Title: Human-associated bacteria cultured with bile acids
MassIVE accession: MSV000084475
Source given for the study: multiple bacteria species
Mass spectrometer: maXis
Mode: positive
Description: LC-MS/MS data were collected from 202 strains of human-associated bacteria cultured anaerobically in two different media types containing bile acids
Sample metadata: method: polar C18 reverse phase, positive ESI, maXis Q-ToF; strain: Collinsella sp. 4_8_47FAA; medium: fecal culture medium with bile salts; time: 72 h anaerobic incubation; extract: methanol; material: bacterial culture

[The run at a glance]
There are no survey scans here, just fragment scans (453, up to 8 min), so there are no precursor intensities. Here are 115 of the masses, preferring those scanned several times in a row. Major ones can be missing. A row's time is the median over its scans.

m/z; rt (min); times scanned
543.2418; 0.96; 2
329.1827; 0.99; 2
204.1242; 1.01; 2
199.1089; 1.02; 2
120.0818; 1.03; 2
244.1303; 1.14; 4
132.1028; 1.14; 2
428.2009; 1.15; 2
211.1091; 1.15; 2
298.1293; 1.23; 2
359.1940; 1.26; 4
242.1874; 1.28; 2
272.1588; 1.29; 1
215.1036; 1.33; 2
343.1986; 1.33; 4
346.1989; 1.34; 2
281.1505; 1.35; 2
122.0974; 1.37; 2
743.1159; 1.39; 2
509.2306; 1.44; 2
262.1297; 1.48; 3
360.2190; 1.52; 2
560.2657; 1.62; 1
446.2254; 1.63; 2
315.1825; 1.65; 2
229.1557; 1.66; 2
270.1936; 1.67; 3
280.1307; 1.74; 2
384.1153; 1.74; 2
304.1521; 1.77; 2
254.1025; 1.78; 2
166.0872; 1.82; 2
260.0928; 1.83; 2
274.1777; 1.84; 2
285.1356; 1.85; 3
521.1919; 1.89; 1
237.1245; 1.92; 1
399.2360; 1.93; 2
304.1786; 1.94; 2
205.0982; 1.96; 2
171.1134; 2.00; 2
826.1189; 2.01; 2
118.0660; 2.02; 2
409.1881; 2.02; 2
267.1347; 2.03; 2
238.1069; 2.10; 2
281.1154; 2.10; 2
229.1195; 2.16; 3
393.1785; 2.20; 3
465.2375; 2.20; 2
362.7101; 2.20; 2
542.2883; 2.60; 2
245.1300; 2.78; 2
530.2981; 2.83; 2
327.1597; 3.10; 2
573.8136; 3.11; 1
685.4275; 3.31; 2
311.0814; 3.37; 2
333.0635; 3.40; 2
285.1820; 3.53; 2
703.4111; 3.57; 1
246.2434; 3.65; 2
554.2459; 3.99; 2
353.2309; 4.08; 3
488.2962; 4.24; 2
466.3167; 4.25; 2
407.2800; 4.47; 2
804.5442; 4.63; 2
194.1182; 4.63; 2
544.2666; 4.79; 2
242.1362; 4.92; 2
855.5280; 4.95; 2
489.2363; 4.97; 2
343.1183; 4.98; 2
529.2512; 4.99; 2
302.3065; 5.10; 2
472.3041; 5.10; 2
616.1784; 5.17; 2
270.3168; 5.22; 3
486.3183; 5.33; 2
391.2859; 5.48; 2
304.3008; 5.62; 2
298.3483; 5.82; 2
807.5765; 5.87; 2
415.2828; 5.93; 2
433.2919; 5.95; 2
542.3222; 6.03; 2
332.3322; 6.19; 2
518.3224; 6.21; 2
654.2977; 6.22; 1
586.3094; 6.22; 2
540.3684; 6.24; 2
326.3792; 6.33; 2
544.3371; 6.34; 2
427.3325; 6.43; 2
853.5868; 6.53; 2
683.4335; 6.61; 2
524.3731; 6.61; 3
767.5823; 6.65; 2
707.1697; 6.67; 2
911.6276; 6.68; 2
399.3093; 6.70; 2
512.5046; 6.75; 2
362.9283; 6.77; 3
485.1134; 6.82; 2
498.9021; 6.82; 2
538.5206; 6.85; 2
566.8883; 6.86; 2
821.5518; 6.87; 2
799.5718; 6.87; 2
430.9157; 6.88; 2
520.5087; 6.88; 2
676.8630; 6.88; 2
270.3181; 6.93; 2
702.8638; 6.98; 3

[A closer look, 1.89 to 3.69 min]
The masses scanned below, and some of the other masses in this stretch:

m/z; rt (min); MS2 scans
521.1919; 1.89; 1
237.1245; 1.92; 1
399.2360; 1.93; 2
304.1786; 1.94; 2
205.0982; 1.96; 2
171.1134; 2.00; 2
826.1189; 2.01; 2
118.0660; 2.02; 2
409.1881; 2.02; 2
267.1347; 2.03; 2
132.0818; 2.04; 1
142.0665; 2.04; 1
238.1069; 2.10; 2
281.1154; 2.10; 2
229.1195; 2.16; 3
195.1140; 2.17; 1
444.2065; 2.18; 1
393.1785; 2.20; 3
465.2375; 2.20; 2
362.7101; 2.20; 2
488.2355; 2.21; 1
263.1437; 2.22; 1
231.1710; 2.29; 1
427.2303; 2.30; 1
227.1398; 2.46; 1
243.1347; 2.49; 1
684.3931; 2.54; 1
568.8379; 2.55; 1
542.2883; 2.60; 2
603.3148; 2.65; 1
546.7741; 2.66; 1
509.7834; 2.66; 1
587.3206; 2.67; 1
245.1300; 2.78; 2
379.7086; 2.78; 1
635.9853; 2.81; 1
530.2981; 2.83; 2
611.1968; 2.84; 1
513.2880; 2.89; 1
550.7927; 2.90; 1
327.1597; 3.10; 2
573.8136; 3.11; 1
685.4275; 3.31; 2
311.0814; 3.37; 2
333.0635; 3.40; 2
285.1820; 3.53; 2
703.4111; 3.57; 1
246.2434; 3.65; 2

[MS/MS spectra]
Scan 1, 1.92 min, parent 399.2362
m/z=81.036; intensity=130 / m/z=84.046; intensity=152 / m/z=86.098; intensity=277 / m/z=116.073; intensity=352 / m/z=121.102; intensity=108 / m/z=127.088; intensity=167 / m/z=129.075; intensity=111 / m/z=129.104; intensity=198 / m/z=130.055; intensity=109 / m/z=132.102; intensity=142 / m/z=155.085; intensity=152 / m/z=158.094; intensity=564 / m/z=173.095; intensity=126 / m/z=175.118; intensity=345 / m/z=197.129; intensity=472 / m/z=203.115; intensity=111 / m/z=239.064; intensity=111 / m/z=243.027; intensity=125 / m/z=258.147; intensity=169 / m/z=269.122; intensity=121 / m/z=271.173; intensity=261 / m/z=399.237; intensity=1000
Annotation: [M+H]+ of C17H30N6O5; a weak lead is Pyroglutamylisoleucylarginine, CCC(C)C(NC(=O)C1CCC(=O)N1)C(=O)NC(CCCN=C(N)N)C(=O)O or something close to it. Estimated probability 0.59.
Peaks:
- m/z 399.237 C17H31N6O5+ (precursor)
- m/z 271.173 C7H23N6O5+
- m/z 258.147 C11H20N3O4+
- m/z 203.115 C7H15N4O3+
- m/z 197.129 C10H17N2O2+
- m/z 173.095 C10H11N3+•
- m/z 158.094 C6H12N3O2+
- m/z 132.102 C6H14NO2+
- m/z 129.104 C6H13N2O+
- m/z 127.088 C6H11N2O+
- m/z 121.102 C9H13+
- m/z 84.046 C4H6NO+

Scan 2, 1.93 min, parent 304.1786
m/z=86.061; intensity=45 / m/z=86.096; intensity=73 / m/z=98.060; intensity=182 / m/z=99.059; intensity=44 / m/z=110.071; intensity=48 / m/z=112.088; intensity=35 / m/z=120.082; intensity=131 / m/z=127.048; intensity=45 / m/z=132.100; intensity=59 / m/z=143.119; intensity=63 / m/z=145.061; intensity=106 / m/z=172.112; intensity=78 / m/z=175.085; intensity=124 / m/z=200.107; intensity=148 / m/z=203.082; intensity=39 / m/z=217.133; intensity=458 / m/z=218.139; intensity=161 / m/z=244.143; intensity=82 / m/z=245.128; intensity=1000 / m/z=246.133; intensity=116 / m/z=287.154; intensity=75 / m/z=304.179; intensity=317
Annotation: Likely N=C(N)NCCCC1NC(=O)C(Cc2ccccc2)NC1=O or a close isomer (C15H21N5O2, [M+H]+). Estimated probability 0.73. Class: Carboxylic acids and derivatives.
Peaks:
- m/z 304.179 C15H22N5O2+ (precursor)
- m/z 245.128 C12H15N5O+•
- m/z 217.133 C11H15N5+•
- m/z 200.107 C11H12N4+•
- m/z 143.119 C7H15N2O+
- m/z 120.082 C8H10N+
- m/z 98.060 C5H8NO+
- m/z 86.096 C5H12N+
- m/z 86.061 C4H8NO+

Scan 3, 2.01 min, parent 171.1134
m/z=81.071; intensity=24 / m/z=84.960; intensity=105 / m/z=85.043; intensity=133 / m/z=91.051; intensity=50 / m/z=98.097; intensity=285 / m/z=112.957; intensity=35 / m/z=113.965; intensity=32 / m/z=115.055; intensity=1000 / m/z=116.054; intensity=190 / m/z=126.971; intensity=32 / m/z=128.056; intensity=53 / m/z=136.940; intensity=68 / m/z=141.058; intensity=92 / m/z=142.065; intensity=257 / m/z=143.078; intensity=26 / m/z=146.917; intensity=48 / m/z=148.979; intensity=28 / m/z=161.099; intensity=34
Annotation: Ion formula probably C8H15N2O2+. Much of the strong signal is not assigned to this ion.

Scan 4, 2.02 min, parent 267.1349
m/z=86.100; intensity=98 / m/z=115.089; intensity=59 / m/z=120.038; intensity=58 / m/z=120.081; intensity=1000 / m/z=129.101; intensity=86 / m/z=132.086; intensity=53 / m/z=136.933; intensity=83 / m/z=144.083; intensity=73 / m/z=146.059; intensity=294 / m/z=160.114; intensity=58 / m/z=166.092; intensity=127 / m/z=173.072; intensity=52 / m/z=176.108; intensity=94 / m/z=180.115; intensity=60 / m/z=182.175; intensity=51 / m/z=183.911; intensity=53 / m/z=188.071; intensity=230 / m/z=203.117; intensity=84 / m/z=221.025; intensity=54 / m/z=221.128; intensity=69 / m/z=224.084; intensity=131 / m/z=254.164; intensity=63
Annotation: C13H19N2O4+; most likely C13H18N2O4 as [M+H]+. No structure assigned. Estimated probability 0.89. Class: Carboxylic acids and derivatives. A better scan would help confirm this.
Peaks:
- m/z 188.071 C11H10NO2+
- m/z 176.108 C11H14NO+ (loss of C2H5NO3)
- m/z 173.072 C10H9N2O+
- m/z 160.114 C11H14N+
- m/z 120.081 C8H10N+

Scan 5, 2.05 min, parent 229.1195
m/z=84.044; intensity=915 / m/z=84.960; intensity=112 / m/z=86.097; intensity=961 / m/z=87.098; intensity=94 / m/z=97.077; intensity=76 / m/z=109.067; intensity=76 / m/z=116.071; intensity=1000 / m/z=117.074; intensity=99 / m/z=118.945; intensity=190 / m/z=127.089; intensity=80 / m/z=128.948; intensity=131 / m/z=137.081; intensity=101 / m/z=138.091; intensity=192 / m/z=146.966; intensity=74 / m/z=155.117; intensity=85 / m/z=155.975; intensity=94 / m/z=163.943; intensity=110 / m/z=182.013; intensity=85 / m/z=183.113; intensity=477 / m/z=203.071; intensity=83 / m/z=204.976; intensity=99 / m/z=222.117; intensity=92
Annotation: The ion is C10H17N2O4+. A better scan would help confirm this. Estimated probability 0.97.
Peaks:
- m/z 183.113 C9H15N2O2+ (loss of CH2O2)
- m/z 138.091 C8H12NO+ (loss of C2H5NO3)
- m/z 137.081 C5H13O4+ (loss of C5H4N2)
- m/z 116.071 C5H10NO2+
- m/z 97.077 C5H9N2+
- m/z 86.097 C5H12N+
- m/z 84.044 C4H6NO+

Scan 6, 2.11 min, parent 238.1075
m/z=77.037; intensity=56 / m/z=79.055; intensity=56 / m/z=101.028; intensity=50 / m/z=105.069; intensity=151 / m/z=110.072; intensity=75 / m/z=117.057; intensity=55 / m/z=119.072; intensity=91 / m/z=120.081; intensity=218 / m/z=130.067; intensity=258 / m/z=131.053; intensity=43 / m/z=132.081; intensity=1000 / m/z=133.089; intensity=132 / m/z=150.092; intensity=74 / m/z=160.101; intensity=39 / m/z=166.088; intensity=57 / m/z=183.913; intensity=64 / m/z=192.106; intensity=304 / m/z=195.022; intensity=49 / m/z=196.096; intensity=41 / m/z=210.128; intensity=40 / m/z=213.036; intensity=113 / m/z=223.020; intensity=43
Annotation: [M+H]+ of C12H15NO4; a weak lead is 2-[(2-methoxyacetyl)amino]-3-phenylpropanoic acid, COCC(=O)NC(Cc1ccccc1)C(=O)O or something close to it. Estimated probability 0.50. Class: Carboxylic acids and derivatives. A better scan would help confirm this.
Peaks:
- m/z 150.092 C9H12NO+ (loss of C3H4O3)
- m/z 133.089 C9H11N+•
- m/z 132.081 C9H10N+
- m/z 130.067 C9H8N+
- m/z 120.081 C8H10N+
- m/z 79.055 C6H7+
Candidates for C12H15NO4 [M+H]+, with the chance of each:
- 2-[(2-methoxyacetyl)amino]-3-phenylpropanoic acid, COCC(=O)NC(Cc1ccccc1)C(=O)O 0.30
- N-lactoyl-phenylalanine, CC(O)C(=O)NC(Cc1ccccc1)C(=O)O 0.04
- something else 0.66

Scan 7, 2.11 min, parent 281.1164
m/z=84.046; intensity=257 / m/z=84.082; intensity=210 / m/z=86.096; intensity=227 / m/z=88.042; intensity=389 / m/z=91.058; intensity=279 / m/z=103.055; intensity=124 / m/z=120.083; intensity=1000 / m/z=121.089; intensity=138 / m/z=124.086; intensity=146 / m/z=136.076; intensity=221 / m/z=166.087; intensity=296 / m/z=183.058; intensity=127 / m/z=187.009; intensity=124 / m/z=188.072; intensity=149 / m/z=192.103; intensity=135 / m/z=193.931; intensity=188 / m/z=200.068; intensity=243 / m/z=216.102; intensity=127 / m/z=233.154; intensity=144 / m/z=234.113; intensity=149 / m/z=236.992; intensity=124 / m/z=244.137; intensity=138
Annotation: Fragments with one fitting formula: 120.083 C8H10N+, 103.055 C8H7+, 86.096 C5H12N+.

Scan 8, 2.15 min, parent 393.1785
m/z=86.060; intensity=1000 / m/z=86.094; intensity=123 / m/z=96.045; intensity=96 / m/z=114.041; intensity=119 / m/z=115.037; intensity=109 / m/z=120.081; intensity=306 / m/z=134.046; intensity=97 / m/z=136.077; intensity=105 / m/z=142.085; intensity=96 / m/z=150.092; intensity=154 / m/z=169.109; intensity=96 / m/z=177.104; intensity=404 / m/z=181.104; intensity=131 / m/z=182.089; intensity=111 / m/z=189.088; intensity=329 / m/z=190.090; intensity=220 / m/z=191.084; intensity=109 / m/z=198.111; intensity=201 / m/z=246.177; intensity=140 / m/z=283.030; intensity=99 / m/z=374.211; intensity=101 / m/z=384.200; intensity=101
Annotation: Ion formula probably C21H26N2NaO4+. A better scan would help confirm this. Estimated probability 0.74.
Peaks:
- m/z 198.111 C8H17NNaO3+
- m/z 189.088 C7H13N2O4+
- m/z 150.092 C9H12NO+
- m/z 142.085 C5H13NNaO2+
- m/z 136.077 C8H10NO+
- m/z 134.046 C4H8NO4+
- m/z 120.081 C8H10N+
- m/z 115.037 C3H8NaO3+
- m/z 96.045 C5H6NO+
- m/z 86.060 C4H8NO+

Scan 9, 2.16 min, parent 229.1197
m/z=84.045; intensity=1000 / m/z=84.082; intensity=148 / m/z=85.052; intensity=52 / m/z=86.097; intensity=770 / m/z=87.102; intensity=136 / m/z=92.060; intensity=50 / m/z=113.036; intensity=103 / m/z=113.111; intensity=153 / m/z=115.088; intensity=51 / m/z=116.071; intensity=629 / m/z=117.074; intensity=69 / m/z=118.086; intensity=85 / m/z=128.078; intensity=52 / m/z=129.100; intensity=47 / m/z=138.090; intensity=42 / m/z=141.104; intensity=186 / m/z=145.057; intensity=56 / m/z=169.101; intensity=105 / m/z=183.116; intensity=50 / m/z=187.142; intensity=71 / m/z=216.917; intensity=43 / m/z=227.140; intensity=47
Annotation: C10H17N2O4+; most likely C10H16N2O4 as [M+H]+. No structure assigned. Estimated probability 0.75. Class: Carboxylic acids and derivatives.
Peaks:
- m/z 141.104 C7H13N2O+ (loss of C3H4O3)
- m/z 116.071 C5H10NO2+
- m/z 115.088 C5H11N2O+
- m/z 113.036 C4H5N2O2+
- m/z 86.097 C5H12N+
- m/z 84.082 C5H10N+
- m/z 84.045 C4H6NO+

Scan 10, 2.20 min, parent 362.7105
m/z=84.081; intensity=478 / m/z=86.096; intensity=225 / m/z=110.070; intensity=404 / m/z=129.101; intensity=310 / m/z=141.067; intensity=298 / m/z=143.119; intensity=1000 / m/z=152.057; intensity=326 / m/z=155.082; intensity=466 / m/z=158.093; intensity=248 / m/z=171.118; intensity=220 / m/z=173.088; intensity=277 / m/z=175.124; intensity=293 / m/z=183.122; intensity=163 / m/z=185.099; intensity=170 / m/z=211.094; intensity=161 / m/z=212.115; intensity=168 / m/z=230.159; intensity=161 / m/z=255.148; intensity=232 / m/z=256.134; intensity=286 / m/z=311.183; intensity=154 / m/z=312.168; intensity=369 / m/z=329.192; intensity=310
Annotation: Fragments with one fitting formula: 158.093 C6H12N3O2+, 141.067 C6H9N2O2+, 86.096 C5H12N+, 84.081 C5H10N+.

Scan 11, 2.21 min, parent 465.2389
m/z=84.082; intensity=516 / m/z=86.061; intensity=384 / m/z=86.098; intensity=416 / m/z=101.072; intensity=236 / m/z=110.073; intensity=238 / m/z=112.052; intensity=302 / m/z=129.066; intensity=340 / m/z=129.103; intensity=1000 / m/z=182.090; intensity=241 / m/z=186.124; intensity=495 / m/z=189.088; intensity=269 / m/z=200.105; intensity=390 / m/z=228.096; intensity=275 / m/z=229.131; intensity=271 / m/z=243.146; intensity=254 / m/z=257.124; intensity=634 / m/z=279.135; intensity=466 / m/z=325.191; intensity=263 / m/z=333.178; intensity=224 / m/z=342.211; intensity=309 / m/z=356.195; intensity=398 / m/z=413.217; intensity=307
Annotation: Fragments with one fitting formula: 129.066 C5H9N2O2+, 101.072 C4H9N2O+, 86.061 C4H8NO+, 84.082 C5H10N+.

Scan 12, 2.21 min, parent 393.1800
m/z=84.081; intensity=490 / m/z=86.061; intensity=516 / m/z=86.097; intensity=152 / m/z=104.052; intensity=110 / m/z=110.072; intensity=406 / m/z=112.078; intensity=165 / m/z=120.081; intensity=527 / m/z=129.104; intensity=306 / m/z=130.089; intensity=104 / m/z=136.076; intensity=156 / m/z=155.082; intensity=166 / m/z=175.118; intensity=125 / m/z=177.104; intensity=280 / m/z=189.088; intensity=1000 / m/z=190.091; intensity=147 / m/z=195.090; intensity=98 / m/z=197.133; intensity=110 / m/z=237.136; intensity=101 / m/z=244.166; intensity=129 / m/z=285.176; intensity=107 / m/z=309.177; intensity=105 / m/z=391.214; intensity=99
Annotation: Ion formula probably C21H26N2NaO4+. A better scan would help confirm this. Estimated probability 0.70.
Peaks:
- m/z 197.133 C15H17+
- m/z 195.090 C11H12N2Na+
- m/z 189.088 C7H13N2O4+
- m/z 177.104 C10H13N2O+
- m/z 155.082 C7H11N2O2+
- m/z 136.076 C8H10NO+
- m/z 129.104 C6H13N2O+
- m/z 120.081 C8H10N+
- m/z 86.097 C5H12N+
- m/z 86.061 C4H8NO+
- m/z 84.081 C5H10N+

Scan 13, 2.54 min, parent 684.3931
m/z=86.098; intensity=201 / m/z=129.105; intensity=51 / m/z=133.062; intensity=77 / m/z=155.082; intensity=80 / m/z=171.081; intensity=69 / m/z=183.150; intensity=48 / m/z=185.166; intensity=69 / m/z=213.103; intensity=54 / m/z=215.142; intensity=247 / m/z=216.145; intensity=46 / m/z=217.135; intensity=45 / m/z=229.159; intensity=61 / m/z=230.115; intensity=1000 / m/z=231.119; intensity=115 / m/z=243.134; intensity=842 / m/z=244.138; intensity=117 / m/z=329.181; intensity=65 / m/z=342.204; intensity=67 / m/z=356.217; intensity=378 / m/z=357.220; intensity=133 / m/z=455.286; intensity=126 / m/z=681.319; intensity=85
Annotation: C31H54N7O10+; most likely C31H53N7O10 as [M+H]+. No structure assigned. Estimated probability 0.90.
Peaks:
- m/z 356.217 C12H30N5O7+
- m/z 217.135 C13H17N2O+
- m/z 215.142 C10H19N2O3+
- m/z 213.103 C13H13N2O+
- m/z 185.166 C10H21N2O+
- m/z 183.150 C10H19N2O+
- m/z 171.081 C12H11O+
- m/z 133.062 C4H9N2O3+
- m/z 86.098 C5H12N+

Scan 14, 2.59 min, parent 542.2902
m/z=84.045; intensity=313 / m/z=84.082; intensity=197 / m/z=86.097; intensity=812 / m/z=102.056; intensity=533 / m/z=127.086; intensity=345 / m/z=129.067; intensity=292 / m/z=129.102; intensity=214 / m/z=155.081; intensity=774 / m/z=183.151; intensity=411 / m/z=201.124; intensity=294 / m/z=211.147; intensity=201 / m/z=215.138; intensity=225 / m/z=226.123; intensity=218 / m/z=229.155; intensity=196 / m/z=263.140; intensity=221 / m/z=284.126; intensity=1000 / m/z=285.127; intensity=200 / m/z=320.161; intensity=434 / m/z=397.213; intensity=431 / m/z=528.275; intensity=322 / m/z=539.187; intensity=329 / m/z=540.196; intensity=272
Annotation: Fragments with one fitting formula: 102.056 C4H8NO2+, 86.097 C5H12N+, 84.045 C4H6NO+.

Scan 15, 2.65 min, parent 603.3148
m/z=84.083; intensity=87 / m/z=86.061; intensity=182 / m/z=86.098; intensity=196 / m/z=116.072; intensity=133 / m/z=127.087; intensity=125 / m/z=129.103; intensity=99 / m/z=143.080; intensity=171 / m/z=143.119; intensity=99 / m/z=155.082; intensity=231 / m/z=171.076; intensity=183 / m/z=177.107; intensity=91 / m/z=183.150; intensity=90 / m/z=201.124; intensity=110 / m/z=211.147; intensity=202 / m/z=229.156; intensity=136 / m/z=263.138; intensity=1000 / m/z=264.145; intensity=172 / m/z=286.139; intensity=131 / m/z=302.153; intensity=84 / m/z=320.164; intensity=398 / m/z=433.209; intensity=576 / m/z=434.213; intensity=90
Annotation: C29H43N6O8+; most likely C29H42N6O8 as [M+H]+. No structure assigned. Estimated probability 0.91. Class: Carboxylic acids and derivatives.
Peaks:
- m/z 302.153 C16H20N3O3+
- m/z 286.139 C7H20N5O7+
- m/z 264.145 C11H22NO6+
- m/z 229.156 C11H21N2O3+
- m/z 183.150 C10H19N2O+
- m/z 171.076 C5H9N5O2+•
- m/z 155.082 C7H11N2O2+
- m/z 143.119 C7H15N2O+
- m/z 129.103 C6H13N2O+
- m/z 127.087 C6H11N2O+
- m/z 116.072 C5H10NO2+
- m/z 86.098 C5H12N+
- m/z 86.061 C4H8NO+

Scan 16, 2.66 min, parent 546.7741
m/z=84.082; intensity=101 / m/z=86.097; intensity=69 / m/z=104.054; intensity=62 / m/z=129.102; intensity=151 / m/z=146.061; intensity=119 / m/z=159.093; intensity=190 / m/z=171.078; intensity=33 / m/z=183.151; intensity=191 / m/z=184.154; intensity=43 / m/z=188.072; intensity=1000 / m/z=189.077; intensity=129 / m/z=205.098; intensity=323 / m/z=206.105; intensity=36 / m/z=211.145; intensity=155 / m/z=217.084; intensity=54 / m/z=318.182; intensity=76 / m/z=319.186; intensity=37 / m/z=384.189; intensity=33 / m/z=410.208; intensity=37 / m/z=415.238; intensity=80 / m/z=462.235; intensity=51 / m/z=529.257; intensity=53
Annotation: Fragments with one fitting formula: 159.093 C10H11N2+, 86.097 C5H12N+, 84.082 C5H10N+.

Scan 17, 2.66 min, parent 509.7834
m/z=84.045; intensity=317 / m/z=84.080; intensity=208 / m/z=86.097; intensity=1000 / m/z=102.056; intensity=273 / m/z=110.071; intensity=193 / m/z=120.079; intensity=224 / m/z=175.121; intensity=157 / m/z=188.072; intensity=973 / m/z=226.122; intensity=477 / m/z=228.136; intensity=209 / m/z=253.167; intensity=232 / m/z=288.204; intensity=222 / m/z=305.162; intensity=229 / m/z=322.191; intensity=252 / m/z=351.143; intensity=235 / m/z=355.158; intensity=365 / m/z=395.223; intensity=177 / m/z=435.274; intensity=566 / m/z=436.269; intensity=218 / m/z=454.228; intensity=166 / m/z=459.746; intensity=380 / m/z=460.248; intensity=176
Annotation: Fragments with one fitting formula: 110.071 C5H8N3+, 102.056 C4H8NO2+, 86.097 C5H12N+, 84.045 C4H6NO+.

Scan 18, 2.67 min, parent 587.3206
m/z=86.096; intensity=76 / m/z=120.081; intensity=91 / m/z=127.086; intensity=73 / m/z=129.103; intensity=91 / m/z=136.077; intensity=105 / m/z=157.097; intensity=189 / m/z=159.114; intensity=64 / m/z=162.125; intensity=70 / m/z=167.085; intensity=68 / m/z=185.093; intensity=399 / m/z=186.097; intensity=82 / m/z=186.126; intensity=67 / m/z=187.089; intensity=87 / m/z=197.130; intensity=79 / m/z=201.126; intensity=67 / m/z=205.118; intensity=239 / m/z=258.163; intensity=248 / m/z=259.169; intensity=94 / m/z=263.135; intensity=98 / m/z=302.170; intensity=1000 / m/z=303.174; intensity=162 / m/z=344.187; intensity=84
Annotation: C29H43N6O7+; most likely C29H42N6O7 as [M+H]+. No structure assigned. A better scan would help confirm this. Estimated probability 0.70.
Peaks:
- m/z 344.187 C20H26NO4+
- m/z 302.170 C8H24N5O7+
- m/z 258.163 C17H22O2+•
- m/z 197.130 C10H17N2O2+
- m/z 186.126 C8H16N3O2+
- m/z 185.093 C8H13N2O3+
- m/z 162.125 C6H16N3O2+
- m/z 159.114 C7H15N2O2+
- m/z 136.077 C8H10NO+
- m/z 129.103 C6H13N2O+
- m/z 120.081 C8H10N+
- m/z 86.096 C5H12N+

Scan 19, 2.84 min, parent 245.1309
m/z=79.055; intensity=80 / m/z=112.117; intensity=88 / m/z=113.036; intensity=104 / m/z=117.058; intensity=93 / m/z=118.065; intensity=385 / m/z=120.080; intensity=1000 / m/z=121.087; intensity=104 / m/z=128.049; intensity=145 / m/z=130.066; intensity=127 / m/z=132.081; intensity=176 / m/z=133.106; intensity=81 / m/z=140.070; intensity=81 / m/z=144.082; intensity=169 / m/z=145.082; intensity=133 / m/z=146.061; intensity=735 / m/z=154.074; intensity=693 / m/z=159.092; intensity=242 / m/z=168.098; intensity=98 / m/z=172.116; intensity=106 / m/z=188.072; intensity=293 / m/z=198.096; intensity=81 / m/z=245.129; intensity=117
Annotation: Fragments with one fitting formula: 144.082 C10H10N+, 130.066 C9H8N+, 79.055 C6H7+.

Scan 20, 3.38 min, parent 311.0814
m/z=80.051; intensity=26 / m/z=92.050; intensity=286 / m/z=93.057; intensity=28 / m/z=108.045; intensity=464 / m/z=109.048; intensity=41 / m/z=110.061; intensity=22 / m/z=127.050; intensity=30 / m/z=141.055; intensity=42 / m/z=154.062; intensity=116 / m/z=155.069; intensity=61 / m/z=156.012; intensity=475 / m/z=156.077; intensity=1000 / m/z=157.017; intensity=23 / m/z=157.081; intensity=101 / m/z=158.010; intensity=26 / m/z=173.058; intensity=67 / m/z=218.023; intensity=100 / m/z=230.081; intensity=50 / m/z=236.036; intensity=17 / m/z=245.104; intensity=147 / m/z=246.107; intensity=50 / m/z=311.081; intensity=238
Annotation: Likely Sulfadimethoxine, COc1cc(NS(=O)(=O)c2ccc(N)cc2)nc(OC)n1 (C12H14N4O4S, [M+H]+). Estimated probability 0.79. Class: Benzene and substituted derivatives.
Peaks:
- m/z 311.081 C12H15N4O4S+ (precursor)
- m/z 245.104 C12H13N4O2+ (loss of H2O2S)
- m/z 156.077 C6H10N3O2+
- m/z 156.012 C6H6NO2S+
- m/z 154.062 C6H8N3O2+
- m/z 141.055 C7H9O3+
- m/z 108.045 C6H6NO+
- m/z 92.050 C6H6N+
Candidates for C12H14N4O4S [M+H]+, with the chance of each:
- Sulfadimethoxine, COc1cc(NS(=O)(=O)c2ccc(N)cc2)nc(OC)n1 0.79
- sulphamoprine, COc1cc(OC)nc(NS(=O)(=O)c2ccc(N)cc2)n1 0.09
- Sulfadoxine, COc1ncnc(NS(=O)(=O)c2ccc(N)cc2)c1OC 0.05
- something else 0.07

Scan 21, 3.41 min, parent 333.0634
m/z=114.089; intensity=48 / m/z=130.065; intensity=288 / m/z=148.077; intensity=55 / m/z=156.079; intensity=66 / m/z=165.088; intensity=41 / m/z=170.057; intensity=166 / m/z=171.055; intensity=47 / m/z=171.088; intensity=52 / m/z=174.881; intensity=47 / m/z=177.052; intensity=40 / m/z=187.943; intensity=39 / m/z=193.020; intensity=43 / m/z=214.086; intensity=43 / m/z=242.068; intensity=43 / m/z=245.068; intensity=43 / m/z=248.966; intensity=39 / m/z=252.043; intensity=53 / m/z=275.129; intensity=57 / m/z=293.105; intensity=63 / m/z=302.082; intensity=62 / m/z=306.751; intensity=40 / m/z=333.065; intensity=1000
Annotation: Comes out with scan 20, and together they fit one molecule, C12H14N4O4S, as [M+H]+ there and [M+Na]+ here. Likely Sulfadimethoxine, COc1cc(NS(=O)(=O)c2ccc(N)cc2)nc(OC)n1 or a close isomer (C12H14N4O4S, [M+Na]+). Another ion of the same compound would help confirm this. Estimated probability 0.70.
Peaks:
- m/z 333.065 C12H14N4NaO4S+ (precursor)
- m/z 252.043 C8H11N3NaO3S+ (loss of C4H3NO)
- m/z 245.068 C11H9N4O3+
- m/z 242.068 C11H11N2NaO3+•
- m/z 193.020 C7H5N4OS+
- m/z 177.052 C6H8N3NaO2+•
- m/z 171.088 C6H11N4O2+
- m/z 171.055 C8H8N2NaO+
- m/z 170.057 C6H8N3O3+
- m/z 148.077 C9H10NO+
- m/z 130.065 C9H8N+

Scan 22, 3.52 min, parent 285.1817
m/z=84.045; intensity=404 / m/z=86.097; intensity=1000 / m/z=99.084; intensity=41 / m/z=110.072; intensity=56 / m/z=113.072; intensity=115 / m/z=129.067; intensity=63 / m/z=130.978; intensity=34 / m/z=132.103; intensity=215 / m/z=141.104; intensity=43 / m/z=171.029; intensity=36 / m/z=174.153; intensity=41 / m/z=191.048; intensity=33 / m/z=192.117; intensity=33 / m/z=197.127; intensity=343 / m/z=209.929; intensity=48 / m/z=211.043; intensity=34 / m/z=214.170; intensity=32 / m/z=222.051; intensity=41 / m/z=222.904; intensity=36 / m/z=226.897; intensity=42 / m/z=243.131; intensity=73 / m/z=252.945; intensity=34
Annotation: Ion formula probably C14H25N2O4+. Estimated probability 0.54. Class: Carboxylic acids and derivatives.
Peaks:
- m/z 141.104 C7H13N2O+
- m/z 132.103 C6H14NO2+
- m/z 129.067 C5H9N2O2+
- m/z 113.072 C5H9N2O+
- m/z 86.097 C5H12N+
- m/z 84.045 C4H6NO+

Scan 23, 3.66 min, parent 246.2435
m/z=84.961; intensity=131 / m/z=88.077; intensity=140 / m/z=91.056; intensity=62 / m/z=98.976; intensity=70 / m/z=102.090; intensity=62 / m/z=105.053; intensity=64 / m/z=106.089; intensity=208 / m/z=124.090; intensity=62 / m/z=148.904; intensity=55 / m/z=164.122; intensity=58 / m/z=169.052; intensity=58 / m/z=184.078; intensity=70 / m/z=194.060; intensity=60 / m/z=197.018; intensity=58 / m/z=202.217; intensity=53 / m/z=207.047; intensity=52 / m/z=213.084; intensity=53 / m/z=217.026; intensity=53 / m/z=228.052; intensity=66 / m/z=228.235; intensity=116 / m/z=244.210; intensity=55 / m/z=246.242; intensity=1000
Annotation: Neutral losses: H2O to 228.235. Fragments with one fitting formula: 88.077 C4H10NO+.

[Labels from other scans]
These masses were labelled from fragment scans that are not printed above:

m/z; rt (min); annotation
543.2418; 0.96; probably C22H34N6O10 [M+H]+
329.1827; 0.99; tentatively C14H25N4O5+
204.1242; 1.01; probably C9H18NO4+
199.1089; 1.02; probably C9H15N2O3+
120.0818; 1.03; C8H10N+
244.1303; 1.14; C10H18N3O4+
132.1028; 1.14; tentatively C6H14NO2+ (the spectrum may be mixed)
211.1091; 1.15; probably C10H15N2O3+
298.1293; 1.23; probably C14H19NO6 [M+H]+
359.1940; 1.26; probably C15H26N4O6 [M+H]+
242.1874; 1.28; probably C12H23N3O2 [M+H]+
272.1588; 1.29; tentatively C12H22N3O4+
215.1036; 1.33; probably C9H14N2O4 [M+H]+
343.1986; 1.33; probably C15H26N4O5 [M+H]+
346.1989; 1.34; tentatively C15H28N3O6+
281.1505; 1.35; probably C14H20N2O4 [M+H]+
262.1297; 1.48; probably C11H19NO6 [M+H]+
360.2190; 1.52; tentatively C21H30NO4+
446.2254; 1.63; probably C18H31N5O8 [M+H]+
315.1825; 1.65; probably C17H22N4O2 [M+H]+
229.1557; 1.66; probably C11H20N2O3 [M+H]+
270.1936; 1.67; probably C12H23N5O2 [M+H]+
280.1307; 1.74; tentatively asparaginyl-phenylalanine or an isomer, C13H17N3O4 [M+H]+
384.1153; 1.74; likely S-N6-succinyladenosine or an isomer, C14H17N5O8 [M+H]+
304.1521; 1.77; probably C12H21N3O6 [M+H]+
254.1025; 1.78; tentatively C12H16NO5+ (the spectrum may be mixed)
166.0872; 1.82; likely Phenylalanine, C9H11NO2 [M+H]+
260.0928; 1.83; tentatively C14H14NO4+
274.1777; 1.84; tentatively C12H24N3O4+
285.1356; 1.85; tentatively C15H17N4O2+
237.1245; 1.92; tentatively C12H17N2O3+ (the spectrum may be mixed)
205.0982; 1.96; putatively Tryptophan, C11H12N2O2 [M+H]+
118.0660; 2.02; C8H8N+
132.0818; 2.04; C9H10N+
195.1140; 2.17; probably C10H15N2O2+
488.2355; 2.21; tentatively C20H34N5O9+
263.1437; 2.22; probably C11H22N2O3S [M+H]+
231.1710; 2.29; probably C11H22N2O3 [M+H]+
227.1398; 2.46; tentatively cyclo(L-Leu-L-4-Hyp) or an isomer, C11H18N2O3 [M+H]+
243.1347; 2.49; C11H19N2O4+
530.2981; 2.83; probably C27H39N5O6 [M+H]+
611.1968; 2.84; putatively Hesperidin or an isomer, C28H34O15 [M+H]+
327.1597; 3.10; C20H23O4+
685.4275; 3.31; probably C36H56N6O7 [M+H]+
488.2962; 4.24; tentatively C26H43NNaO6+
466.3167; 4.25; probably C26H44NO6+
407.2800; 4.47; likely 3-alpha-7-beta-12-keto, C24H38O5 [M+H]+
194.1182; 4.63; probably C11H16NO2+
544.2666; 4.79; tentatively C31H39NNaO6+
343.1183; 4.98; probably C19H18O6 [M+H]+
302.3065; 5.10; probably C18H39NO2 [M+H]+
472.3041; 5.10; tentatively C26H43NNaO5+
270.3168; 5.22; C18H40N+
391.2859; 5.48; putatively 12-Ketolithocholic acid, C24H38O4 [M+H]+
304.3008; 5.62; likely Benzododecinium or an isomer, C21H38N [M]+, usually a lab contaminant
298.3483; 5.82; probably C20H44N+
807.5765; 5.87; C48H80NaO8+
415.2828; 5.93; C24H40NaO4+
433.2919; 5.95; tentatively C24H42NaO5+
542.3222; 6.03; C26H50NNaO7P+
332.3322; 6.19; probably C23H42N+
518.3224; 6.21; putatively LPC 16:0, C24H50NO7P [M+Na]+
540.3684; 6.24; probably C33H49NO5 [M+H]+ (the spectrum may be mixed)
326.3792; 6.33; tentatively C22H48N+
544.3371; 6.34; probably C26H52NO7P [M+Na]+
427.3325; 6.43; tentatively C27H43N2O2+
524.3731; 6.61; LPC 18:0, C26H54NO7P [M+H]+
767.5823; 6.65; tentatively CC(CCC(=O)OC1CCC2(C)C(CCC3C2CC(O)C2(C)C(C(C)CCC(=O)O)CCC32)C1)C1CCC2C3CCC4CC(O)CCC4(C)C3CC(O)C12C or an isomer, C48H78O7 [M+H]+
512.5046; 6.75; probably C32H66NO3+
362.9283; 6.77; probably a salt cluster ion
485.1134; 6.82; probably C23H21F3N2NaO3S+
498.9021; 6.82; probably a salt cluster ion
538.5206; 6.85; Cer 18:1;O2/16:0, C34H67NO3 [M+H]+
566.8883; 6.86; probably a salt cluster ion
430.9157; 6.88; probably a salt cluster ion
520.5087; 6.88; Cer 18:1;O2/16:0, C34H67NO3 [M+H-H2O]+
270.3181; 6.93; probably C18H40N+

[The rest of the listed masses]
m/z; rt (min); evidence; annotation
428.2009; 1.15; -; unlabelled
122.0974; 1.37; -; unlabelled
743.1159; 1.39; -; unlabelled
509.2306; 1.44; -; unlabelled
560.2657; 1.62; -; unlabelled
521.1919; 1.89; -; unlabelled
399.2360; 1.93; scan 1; tentatively Pyroglutamylisoleucylarginine or an isomer, C17H30N6O5 [M+H]+
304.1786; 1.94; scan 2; likely N=C(N)NCCCC1NC(=O)C(Cc2ccccc2)NC1=O or an isomer, C15H21N5O2 [M+H]+
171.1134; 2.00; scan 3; tentatively C8H15N2O2+ (the spectrum may be mixed)
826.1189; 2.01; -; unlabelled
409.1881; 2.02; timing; probably [2M+H]+ of the molecule that gives 205.0982 (putatively Tryptophan)
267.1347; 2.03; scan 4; probably C13H18N2O4 [M+H]+
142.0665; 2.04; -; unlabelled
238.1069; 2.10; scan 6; tentatively 2-[(2-methoxyacetyl)amino]-3-phenylpropanoic acid or an isomer, C12H15NO4 [M+H]+
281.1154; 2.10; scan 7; unlabelled
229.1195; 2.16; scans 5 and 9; probably C10H16N2O4 [M+H]+
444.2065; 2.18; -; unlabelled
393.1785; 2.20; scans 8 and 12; tentatively C21H26N2NaO4+
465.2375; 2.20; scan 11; unlabelled
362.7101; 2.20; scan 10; unlabelled
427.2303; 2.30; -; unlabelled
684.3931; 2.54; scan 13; probably C31H53N7O10 [M+H]+
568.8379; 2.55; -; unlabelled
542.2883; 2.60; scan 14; unlabelled
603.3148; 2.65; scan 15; probably C29H42N6O8 [M+H]+
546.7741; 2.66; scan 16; unlabelled
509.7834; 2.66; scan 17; unlabelled
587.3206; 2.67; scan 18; probably C29H42N6O7 [M+H]+
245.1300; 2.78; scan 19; unlabelled
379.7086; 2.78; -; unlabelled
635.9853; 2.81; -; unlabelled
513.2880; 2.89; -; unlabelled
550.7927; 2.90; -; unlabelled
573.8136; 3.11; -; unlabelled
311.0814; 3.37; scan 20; likely Sulfadimethoxine, C12H14N4O4S [M+H]+, often an added standard
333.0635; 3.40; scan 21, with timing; probably [M+Na]+ of the molecule that gives 311.0814 (likely Sulfadimethoxine), often an added standard
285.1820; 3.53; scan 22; tentatively C14H25N2O4+
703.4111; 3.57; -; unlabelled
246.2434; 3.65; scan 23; unlabelled
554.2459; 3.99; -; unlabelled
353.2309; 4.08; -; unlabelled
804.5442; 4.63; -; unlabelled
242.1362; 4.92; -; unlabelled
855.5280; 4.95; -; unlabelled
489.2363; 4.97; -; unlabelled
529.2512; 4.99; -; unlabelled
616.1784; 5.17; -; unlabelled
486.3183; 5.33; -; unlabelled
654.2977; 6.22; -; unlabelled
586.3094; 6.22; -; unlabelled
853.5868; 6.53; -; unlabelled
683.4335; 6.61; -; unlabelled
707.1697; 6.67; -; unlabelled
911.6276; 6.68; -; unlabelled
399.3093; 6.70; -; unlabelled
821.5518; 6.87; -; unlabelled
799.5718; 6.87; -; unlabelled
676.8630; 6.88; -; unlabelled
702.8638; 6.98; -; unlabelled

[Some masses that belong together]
- At 1.96 min, 2 masses probably come from one molecule, putatively Tryptophan (C11H12N2O2): 205.0982 [M+H]+ and 409.1881 [2M+H]+.
- At 3.37 min, 2 masses probably come from one molecule, likely Sulfadimethoxine (C12H14N4O4S), often an added standard: 311.0814 [M+H]+ and 333.0635 [M+Na]+.